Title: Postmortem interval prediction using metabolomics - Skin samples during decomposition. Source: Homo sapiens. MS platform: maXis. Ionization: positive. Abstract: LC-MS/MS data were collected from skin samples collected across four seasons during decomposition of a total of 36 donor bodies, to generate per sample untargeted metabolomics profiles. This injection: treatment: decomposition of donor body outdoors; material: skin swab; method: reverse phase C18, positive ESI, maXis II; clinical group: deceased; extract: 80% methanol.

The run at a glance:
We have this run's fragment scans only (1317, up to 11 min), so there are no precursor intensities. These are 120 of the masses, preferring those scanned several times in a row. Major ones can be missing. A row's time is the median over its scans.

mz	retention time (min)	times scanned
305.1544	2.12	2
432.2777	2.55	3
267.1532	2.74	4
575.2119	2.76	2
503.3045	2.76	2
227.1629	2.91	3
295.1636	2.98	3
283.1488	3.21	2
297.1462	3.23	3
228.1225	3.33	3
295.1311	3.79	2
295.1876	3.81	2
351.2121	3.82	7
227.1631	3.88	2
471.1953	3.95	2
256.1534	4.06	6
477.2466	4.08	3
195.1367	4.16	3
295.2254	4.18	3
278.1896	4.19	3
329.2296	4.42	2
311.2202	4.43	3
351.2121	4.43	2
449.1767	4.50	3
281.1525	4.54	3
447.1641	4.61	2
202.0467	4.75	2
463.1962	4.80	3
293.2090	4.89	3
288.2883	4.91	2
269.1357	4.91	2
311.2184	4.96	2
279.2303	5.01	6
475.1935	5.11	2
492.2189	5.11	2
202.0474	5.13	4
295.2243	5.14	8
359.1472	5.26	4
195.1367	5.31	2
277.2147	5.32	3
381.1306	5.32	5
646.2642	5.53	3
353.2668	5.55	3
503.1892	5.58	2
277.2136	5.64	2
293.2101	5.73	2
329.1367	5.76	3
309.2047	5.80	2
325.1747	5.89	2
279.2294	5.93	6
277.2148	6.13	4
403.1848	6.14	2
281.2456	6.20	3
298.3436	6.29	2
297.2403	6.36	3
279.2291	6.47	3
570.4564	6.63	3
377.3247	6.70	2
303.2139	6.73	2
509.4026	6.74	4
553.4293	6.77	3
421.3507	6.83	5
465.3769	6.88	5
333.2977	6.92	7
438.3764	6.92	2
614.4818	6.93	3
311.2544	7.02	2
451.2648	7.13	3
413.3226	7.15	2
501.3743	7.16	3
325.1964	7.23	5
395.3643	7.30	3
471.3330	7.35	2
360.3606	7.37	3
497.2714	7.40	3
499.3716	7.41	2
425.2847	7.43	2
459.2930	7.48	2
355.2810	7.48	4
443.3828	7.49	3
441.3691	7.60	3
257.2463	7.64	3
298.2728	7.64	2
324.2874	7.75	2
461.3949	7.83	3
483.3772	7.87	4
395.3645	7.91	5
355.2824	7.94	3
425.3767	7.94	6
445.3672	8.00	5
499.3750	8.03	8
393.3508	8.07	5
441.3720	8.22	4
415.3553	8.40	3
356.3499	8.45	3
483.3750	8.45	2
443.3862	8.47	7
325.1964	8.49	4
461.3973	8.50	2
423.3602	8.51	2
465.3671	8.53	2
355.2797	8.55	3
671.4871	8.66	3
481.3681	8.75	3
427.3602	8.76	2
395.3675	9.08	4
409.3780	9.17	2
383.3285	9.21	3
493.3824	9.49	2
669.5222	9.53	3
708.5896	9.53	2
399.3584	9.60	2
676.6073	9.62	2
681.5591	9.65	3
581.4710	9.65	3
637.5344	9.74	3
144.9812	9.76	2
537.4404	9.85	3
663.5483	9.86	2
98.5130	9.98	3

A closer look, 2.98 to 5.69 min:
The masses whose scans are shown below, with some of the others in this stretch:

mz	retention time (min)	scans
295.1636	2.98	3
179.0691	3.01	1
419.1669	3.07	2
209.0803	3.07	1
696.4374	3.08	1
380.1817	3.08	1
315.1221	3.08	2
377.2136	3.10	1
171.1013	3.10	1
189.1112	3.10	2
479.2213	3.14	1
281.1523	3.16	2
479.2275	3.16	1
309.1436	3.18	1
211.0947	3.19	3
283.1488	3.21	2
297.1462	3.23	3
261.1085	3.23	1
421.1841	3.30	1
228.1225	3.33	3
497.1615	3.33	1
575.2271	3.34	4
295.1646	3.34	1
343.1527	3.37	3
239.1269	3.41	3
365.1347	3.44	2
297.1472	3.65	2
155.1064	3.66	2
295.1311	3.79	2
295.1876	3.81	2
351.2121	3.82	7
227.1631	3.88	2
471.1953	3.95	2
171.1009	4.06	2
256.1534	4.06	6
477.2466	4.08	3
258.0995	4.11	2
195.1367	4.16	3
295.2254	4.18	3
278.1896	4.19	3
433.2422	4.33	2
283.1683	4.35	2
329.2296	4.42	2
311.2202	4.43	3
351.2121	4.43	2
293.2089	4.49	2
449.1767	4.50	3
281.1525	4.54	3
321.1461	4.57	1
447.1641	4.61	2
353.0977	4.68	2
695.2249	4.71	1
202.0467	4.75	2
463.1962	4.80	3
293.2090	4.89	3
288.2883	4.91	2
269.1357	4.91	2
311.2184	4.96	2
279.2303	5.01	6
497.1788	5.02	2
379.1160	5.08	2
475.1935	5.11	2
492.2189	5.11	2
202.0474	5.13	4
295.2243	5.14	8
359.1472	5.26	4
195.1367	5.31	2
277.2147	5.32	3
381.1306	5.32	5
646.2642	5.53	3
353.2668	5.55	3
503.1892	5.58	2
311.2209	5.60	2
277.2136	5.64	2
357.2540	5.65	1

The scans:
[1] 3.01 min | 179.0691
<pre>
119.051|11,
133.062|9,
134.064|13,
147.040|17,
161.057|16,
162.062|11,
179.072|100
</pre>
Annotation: Composition C10H11O3+; not identified further. This scan alone may not settle the call.

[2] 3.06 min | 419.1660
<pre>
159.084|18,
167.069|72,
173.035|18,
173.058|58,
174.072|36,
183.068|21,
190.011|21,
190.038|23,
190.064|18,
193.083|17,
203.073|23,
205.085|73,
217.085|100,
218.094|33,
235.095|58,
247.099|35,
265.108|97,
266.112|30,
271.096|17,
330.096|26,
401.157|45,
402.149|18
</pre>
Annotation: [M+H]+ of C22H26O8; best candidate, uncertain: syringaresinol, COc1cc(C2OCC3C(c4cc(OC)c(O)c(OC)c4)OCC23)cc(OC)c1O. Estimated probability 0.58.
Peak assignments:
  401.157: C22H25O7+ (H2O lost)
  271.096: C16H15O4+
  265.108: C14H17O5+
  247.099: C14H15O4+
  235.095: C13H15O4+
  217.085: C13H13O3+
  205.085: C12H13O3+
  173.058: C11H9O2+
  167.069: C9H11O3+
Chance of each structure for C22H26O8 [M+H]+:
  syringaresinol, COc1cc(C2OCC3C(c4cc(OC)c(O)c(OC)c4)OCC23)cc(OC)c1O 58%
  something else 42%

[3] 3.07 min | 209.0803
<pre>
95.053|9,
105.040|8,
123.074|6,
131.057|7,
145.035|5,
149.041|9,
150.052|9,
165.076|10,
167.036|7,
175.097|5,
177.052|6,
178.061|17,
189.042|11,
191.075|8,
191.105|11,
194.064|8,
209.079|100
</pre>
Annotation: Composition C11H13O4+; not identified further. This scan alone may not settle the call.

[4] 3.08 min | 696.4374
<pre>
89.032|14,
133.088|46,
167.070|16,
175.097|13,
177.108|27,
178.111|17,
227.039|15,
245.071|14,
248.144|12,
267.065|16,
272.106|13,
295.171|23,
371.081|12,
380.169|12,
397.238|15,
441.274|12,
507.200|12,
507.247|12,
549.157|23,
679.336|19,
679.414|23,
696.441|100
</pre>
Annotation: Best ion formula, uncertain: C30H66NO16+. This scan alone may not settle the call. Estimated probability 0.73.
Peak assignments:
  696.441: C30H66NO16+ precursor
  679.414: C30H63O16+ (NH3 lost)
  380.169: C19H26NO7+
  371.081: C12H19O13+
  295.171: C20H23O2+
  272.106: C19H14NO+
  267.065: C16H11O4+
  248.144: C18H18N+
  227.039: C6H11O9+
  175.097: C8H15O4+
  167.070: C9H11O3+

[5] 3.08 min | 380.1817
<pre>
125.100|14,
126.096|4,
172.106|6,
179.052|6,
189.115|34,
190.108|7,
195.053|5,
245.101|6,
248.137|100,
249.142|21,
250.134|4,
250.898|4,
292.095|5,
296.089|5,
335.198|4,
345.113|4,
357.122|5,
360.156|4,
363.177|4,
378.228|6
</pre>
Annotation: [M+H]+ of C18H25N3O6; best candidate, uncertain: CCCCCC(=O)Cc1cnc2ccn(C3OC(CO)C(O)C3O)c(=O)n12. This scan alone may not settle the call. Estimated probability 0.56.
Peak assignments:
  296.089: C12H14N3O6+ (C6H12 lost)
  292.095: C13H14N3O5+ (C5H12O lost)
  250.134: C16H16N3+
  245.101: C11H17O6+
  190.108: C8H16NO4+
Chance of each structure for C18H25N3O6 [M+H]+:
  CCCCCC(=O)Cc1cnc2ccn(C3OC(CO)C(O)C3O)c(=O)n12 56%
  something else 44%

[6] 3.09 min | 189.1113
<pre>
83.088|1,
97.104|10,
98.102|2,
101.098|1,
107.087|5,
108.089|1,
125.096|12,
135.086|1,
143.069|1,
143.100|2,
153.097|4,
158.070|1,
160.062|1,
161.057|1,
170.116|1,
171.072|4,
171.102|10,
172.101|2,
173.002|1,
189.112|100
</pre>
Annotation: Composition C9H17O4+; not identified further. This scan alone may not settle the call.

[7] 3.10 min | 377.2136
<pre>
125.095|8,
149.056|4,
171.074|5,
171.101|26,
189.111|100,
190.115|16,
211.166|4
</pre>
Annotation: [2M+H]+ of C9H16O4; best candidate, uncertain: Azelaic acid, O=C(O)CCCCCCCC(=O)O. Another ion of the same compound would help confirm this. Estimated probability 0.70.
Peak assignments:
  189.111: C9H17O4+
  171.101: C9H15O3+
  125.095: C8H13O+

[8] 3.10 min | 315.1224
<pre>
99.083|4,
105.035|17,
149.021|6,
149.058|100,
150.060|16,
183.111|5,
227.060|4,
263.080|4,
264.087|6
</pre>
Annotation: Likely Diethylene glycol dibenzoate, O=C(OCCOCCOC(=O)c1ccccc1)c1ccccc1 (C18H18O5, [M+H]+). This scan alone may not settle the call. Estimated probability 0.87.
Peak assignments:
  149.058: C9H9O2+
  105.035: C7H5O+ benzoyl
Chance of each structure for C18H18O5 [M+H]+:
  Diethylene glycol dibenzoate, O=C(OCCOCCOC(=O)c1ccccc1)c1ccccc1 87%
  something else 13%

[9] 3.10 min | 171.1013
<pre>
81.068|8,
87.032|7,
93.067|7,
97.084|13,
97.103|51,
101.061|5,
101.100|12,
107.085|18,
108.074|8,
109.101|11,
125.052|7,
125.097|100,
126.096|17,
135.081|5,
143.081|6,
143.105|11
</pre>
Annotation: Elutes with scan 7, and the two masses fit one molecule, C9H16O4, as [2M+H]+ there and [M+H-H2O]+ here. The ion is then C9H15O3+.
Peak assignments:
  135.081: C9H11O+ (2 H2O lost)
  125.097: C8H13O+ (CH2O2 lost)
  109.101: C8H13+ (CH2O3 lost)
  107.085: C8H11+ (CH2O2 + H2O lost)
  101.061: C5H9O2+ (C4H6O lost)
  97.103: C7H13+ (C2H2O3 lost)

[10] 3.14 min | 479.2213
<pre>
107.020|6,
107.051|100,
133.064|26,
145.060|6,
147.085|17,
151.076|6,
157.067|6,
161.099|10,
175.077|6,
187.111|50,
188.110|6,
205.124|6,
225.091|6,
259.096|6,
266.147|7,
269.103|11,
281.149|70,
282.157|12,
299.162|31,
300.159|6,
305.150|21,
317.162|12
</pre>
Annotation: Best ion formula, uncertain: C25H35O9+. This scan alone may not settle the call. Some main peaks are unassigned, so the spectrum may be mixed.

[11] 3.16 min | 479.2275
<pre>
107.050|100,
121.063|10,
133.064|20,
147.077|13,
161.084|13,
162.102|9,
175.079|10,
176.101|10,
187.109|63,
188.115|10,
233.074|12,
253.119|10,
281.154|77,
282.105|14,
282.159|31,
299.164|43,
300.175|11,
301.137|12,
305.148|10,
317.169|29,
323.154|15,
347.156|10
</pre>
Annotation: C25H35O9+; most likely C25H34O9 as [M+H]+. No structure assigned. This scan alone may not settle the call. Estimated probability 0.74.
Peak assignments:
  299.164: C19H23O3+
  281.154: C19H21O2+
  133.064: C9H9O+
  107.050: C7H7O+
Chance of each structure for C25H34O9 [M+H]+:
  OCC1OC(OC(CCc2ccc(O)cc2)CC(O)CCc2ccc(O)cc2)C(O)C(O)C1O 28%
  OCC1OC(OC(CCc2ccc(O)cc2)C(O)CCCc2ccc(O)cc2)C(O)C(O)C1O 5%
  OCC1OC(OC(CCCCc2ccc(O)c(O)c2)CCc2ccc(O)cc2)C(O)C(O)C1O 3%
  something else 64%

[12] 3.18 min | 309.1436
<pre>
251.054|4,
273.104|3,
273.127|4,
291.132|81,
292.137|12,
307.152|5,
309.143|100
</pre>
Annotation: Losses from the precursor: H2O to 291.132. Ranked ion formulas (unconfirmed): C15H21N2O5+, score 0.68. If right, neutral C15H20N2O5, [M+H]+.

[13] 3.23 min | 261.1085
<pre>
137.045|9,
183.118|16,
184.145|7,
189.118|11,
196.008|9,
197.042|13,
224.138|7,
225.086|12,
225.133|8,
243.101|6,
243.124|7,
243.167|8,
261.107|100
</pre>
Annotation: Best ion formula, uncertain: C13H18NaO4+. Another ion of the same compound would help confirm this.

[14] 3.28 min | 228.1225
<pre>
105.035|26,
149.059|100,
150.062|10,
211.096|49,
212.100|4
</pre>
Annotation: Likely 2-(2-Hydroxyethoxy)ethyl benzoate, O=C(OCCOCCO)c1ccccc1 (C11H14O4, [M+NH4]+). Estimated probability 0.80. Class: Benzene and substituted derivatives.
Peak assignments:
  211.096: C11H15O4+ (NH3 lost)
  149.059: C9H9O2+
  105.035: C7H5O+ benzoyl
Chance of each structure for C11H14O4 [M+NH4]+:
  2-(2-Hydroxyethoxy)ethyl benzoate, O=C(OCCOCCO)c1ccccc1 80%
  something else 20%

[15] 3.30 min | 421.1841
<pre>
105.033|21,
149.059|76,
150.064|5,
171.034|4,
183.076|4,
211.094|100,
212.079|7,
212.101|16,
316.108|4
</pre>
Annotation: Appears at about the same time as scan 14, and the two masses fit one molecule, C11H14O4, as [M+NH4]+ there and [2M+H]+ here. The ion is then C22H29O8+.

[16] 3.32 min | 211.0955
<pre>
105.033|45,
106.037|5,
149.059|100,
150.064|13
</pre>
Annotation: Likely 2-(2-Hydroxyethoxy)ethyl benzoate, O=C(OCCOCCO)c1ccccc1 (C11H14O4, [M+H]+). Estimated probability 0.76. Class: Benzene and substituted derivatives.
Peak assignments:
  149.059: C9H9O2+ (C2H6O2 lost)
  105.033: C7H5O+ benzoyl
Chance of each structure for C11H14O4 [M+H]+:
  2-(2-Hydroxyethoxy)ethyl benzoate, O=C(OCCOCCO)c1ccccc1 76%
  something else 24%

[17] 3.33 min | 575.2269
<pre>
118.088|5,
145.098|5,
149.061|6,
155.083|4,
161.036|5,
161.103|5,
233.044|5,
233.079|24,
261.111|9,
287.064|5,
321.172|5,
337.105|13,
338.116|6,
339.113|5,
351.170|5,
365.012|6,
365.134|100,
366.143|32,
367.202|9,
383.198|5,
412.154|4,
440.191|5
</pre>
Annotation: Best ion formula, uncertain: C31H36NaO9+. This scan alone may not settle the call. Estimated probability 0.66.
Peak assignments:
  365.134: C20H22NaO5+
  351.170: C24H24NaO+
  321.172: C18H25O5+
  149.061: C9H9O2+

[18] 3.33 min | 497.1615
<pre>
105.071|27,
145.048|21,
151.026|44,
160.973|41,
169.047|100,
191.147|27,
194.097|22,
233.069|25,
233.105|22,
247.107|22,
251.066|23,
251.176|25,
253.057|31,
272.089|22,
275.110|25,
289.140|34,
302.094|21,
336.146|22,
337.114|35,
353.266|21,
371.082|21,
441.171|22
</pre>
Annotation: Best ion formula, uncertain: C23H29O12+. This scan alone may not settle the call. Some main peaks are unassigned, so the spectrum may be mixed.

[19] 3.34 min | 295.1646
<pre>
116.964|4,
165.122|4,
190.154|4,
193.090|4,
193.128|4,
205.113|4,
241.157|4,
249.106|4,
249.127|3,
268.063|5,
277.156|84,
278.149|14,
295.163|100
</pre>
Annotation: Losses from the precursor: H2O to 277.156. Ranked ion formulas (unconfirmed): C15H23N2O4+, score 0.79. If right, neutral C15H22N2O4, [M+H]+. Under C15H23N2O4+: fragment formulas: 277.156 C15H21N2O3+, 241.157 C12H21N2O3+, 165.122 C6H17N2O3+.

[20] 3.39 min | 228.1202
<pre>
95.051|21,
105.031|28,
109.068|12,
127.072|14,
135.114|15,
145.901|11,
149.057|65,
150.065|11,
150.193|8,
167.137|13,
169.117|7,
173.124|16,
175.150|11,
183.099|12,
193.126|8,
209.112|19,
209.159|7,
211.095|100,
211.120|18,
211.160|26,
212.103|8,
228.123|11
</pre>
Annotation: Composition C11H18NO4+; not identified further. This scan alone may not settle the call. Some main peaks are unassigned, so the spectrum may be mixed.

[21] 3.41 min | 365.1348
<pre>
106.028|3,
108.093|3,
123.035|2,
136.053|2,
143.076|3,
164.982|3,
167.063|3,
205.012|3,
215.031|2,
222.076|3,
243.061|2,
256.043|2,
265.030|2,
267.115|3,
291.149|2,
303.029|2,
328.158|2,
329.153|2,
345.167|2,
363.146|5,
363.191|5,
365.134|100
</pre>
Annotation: Composition C20H22NaO5+; not identified further. Another ion of the same compound would help confirm this.

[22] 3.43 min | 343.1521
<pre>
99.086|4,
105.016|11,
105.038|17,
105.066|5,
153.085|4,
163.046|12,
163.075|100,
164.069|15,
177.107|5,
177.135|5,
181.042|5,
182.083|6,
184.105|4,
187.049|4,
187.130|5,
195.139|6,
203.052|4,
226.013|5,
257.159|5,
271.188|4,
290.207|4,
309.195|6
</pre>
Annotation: [M+H]+ of C20H22O5; best candidate, uncertain: Di(propylene glycol) dibenzoate, CC(COCC(C)OC(=O)c1ccccc1)OC(=O)c1ccccc1. Estimated probability 0.54.
Peak assignments:
  195.139: C12H19O2+
  163.075: C10H11O2+
Chance of each structure for C20H22O5 [M+H]+:
  Di(propylene glycol) dibenzoate, CC(COCC(C)OC(=O)c1ccccc1)OC(=O)c1ccccc1 54%
  3-(3-benzoyloxypropoxy)propyl benzoate, O=C(OCCCOCCCOC(=O)c1ccccc1)c1ccccc1 5%
  2-(2-benzoyloxypropoxy)propyl benzoate, CC(COC(=O)c1ccccc1)OCC(C)OC(=O)c1ccccc1 5%
  something else 36%

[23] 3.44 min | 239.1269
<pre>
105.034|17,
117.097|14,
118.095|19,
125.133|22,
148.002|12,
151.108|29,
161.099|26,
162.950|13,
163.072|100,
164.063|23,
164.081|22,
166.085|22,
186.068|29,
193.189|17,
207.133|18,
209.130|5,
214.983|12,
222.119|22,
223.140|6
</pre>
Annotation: Composition C13H19O4+; not identified further. This scan alone may not settle the call. Some main peaks are unassigned, so the spectrum may be mixed.

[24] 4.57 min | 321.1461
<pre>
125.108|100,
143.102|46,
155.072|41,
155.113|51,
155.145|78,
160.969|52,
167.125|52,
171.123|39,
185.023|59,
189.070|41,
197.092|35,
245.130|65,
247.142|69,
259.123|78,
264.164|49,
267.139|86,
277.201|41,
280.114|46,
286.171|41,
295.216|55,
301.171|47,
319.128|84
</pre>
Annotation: Low-mass fragments fit 155.145 C10H19O+, 125.108 C7H13N2+.

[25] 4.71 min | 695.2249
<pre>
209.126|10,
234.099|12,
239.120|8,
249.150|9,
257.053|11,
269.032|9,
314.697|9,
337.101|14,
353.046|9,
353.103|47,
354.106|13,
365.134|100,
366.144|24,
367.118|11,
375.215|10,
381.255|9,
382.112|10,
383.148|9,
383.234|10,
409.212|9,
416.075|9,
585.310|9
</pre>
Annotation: Ranked ion formulas (unconfirmed): C26H39N4O18+, score 0.10.

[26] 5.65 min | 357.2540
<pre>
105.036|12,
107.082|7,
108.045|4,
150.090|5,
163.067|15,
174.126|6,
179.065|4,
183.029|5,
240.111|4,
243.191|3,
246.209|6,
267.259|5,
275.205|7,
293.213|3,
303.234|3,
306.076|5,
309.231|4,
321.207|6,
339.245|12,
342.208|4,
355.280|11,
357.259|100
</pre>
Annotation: Losses from the precursor: H2O to 339.245. Ranked ion formulas (unconfirmed): C19H37N2O2S+, score 0.08.

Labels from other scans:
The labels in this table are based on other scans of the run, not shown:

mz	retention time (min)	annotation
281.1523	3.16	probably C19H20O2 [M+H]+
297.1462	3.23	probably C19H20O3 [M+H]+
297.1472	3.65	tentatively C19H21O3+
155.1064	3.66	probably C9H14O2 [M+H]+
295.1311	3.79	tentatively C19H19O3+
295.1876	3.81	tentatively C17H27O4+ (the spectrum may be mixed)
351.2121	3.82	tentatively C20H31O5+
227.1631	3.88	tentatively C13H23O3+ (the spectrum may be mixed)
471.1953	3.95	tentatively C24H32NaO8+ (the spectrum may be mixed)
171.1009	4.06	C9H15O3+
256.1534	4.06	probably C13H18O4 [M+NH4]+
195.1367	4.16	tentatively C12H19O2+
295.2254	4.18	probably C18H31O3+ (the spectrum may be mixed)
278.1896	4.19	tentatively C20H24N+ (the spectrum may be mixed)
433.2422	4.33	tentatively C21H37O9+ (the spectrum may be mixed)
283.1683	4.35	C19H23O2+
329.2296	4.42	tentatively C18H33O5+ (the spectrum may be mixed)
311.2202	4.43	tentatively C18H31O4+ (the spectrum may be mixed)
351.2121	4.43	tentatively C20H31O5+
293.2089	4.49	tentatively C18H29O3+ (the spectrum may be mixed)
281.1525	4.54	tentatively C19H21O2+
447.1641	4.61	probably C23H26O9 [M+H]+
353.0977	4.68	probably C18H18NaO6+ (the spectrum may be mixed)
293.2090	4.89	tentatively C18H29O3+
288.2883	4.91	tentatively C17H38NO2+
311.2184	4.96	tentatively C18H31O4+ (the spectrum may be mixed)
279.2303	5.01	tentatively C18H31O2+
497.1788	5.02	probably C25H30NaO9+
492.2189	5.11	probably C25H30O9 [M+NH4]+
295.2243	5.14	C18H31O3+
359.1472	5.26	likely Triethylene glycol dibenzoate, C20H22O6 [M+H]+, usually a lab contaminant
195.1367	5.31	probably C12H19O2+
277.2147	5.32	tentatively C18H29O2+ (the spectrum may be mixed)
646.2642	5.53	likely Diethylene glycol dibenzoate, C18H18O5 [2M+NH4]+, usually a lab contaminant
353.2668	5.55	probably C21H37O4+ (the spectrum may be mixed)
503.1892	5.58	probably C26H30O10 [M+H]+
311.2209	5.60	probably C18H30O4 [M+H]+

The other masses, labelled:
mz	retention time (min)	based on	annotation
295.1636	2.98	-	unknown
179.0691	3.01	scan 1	probably C10H11O3+
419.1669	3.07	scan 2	tentatively syringaresinol, C22H26O8 [M+H]+
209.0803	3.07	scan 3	probably C11H13O4+
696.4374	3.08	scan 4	tentatively C30H66NO16+
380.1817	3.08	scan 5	tentatively CCCCCC(=O)Cc1cnc2ccn(C3OC(CO)C(O)C3O)c(=O)n12, C18H25N3O6 [M+H]+
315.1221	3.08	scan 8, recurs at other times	likely Diethylene glycol dibenzoate, C18H18O5 [M+H]+, usually a lab contaminant (perhaps background, or a peak's tail)
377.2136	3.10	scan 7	tentatively Azelaic acid, C9H16O4 [2M+H]+
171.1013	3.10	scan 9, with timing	probably [M+H-H2O]+ of the molecule that gives 377.2136 (tentatively Azelaic acid)
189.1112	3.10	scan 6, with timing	probably [M+H]+ of the molecule that gives 377.2136 (tentatively Azelaic acid)
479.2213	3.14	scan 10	tentatively C25H35O9+ (the spectrum may be mixed)
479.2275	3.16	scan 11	probably C25H34O9 [M+H]+
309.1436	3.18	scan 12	unknown
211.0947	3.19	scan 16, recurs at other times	likely 2-(2-Hydroxyethoxy)ethyl benzoate, C11H14O4 [M+H]+, usually a lab contaminant (perhaps background, or a peak's tail)
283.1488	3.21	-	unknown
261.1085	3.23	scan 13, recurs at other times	tentatively C13H18NaO4+ (perhaps background, or a peak's tail)
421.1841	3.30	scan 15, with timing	probably [2M+H]+ of the molecule that gives 228.1225 (likely 2-(2-Hydroxyethoxy)ethyl benzoate), usually a lab contaminant
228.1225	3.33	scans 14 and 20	likely 2-(2-Hydroxyethoxy)ethyl benzoate, C11H14O4 [M+NH4]+, usually a lab contaminant
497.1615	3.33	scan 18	tentatively C23H29O12+ (the spectrum may be mixed)
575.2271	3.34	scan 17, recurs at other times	tentatively C31H36NaO9+ (perhaps background, or a peak's tail)
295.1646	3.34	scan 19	unknown
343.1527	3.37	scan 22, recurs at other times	tentatively Di(propylene glycol) dibenzoate, C20H22O5 [M+H]+, usually a lab contaminant (perhaps background, or a peak's tail)
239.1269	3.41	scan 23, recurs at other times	probably C13H19O4+ (the spectrum may be mixed) (perhaps background, or a peak's tail)
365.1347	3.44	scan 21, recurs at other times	probably C20H22NaO5+ (perhaps background, or a peak's tail)
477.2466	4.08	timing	probably [2M+H]+ of the molecule that gives 256.1534 (C13H18O4)
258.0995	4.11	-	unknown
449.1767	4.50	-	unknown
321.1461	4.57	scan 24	unknown
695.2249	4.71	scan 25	unknown
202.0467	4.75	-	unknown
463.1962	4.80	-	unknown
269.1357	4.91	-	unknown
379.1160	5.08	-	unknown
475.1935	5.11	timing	probably [M+H]+ of the molecule that gives 492.2189 (C25H30O9)
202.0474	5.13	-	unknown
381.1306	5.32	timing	probably [M+Na]+ of the molecule that gives 359.1472 (likely Triethylene glycol dibenzoate), usually a lab contaminant
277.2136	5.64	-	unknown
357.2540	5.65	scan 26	unknown

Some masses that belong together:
- At 3.10 min, 3 masses probably come from one molecule, tentatively Azelaic acid (C9H16O4): 377.2136 [2M+H]+, 189.1112 [M+H]+ and 171.1013 [M+H-H2O]+.
- At 3.33 min, 2 masses probably come from one molecule, likely 2-(2-Hydroxyethoxy)ethyl benzoate (C11H14O4), usually a lab contaminant: 228.1225 [M+NH4]+ and 421.1841 [2M+H]+.
- At 4.06 min, 2 masses probably come from one molecule, C13H18O4: 256.1534 [M+NH4]+ and 477.2466 [2M+H]+.
- At 5.11 min, 2 masses probably come from one molecule, C25H30O9: 492.2189 [M+NH4]+ and 475.1935 [M+H]+.
- At 5.26 min, 2 masses probably come from one molecule, likely Triethylene glycol dibenzoate (C20H22O6), usually a lab contaminant: 359.1472 [M+H]+ and 381.1306 [M+Na]+.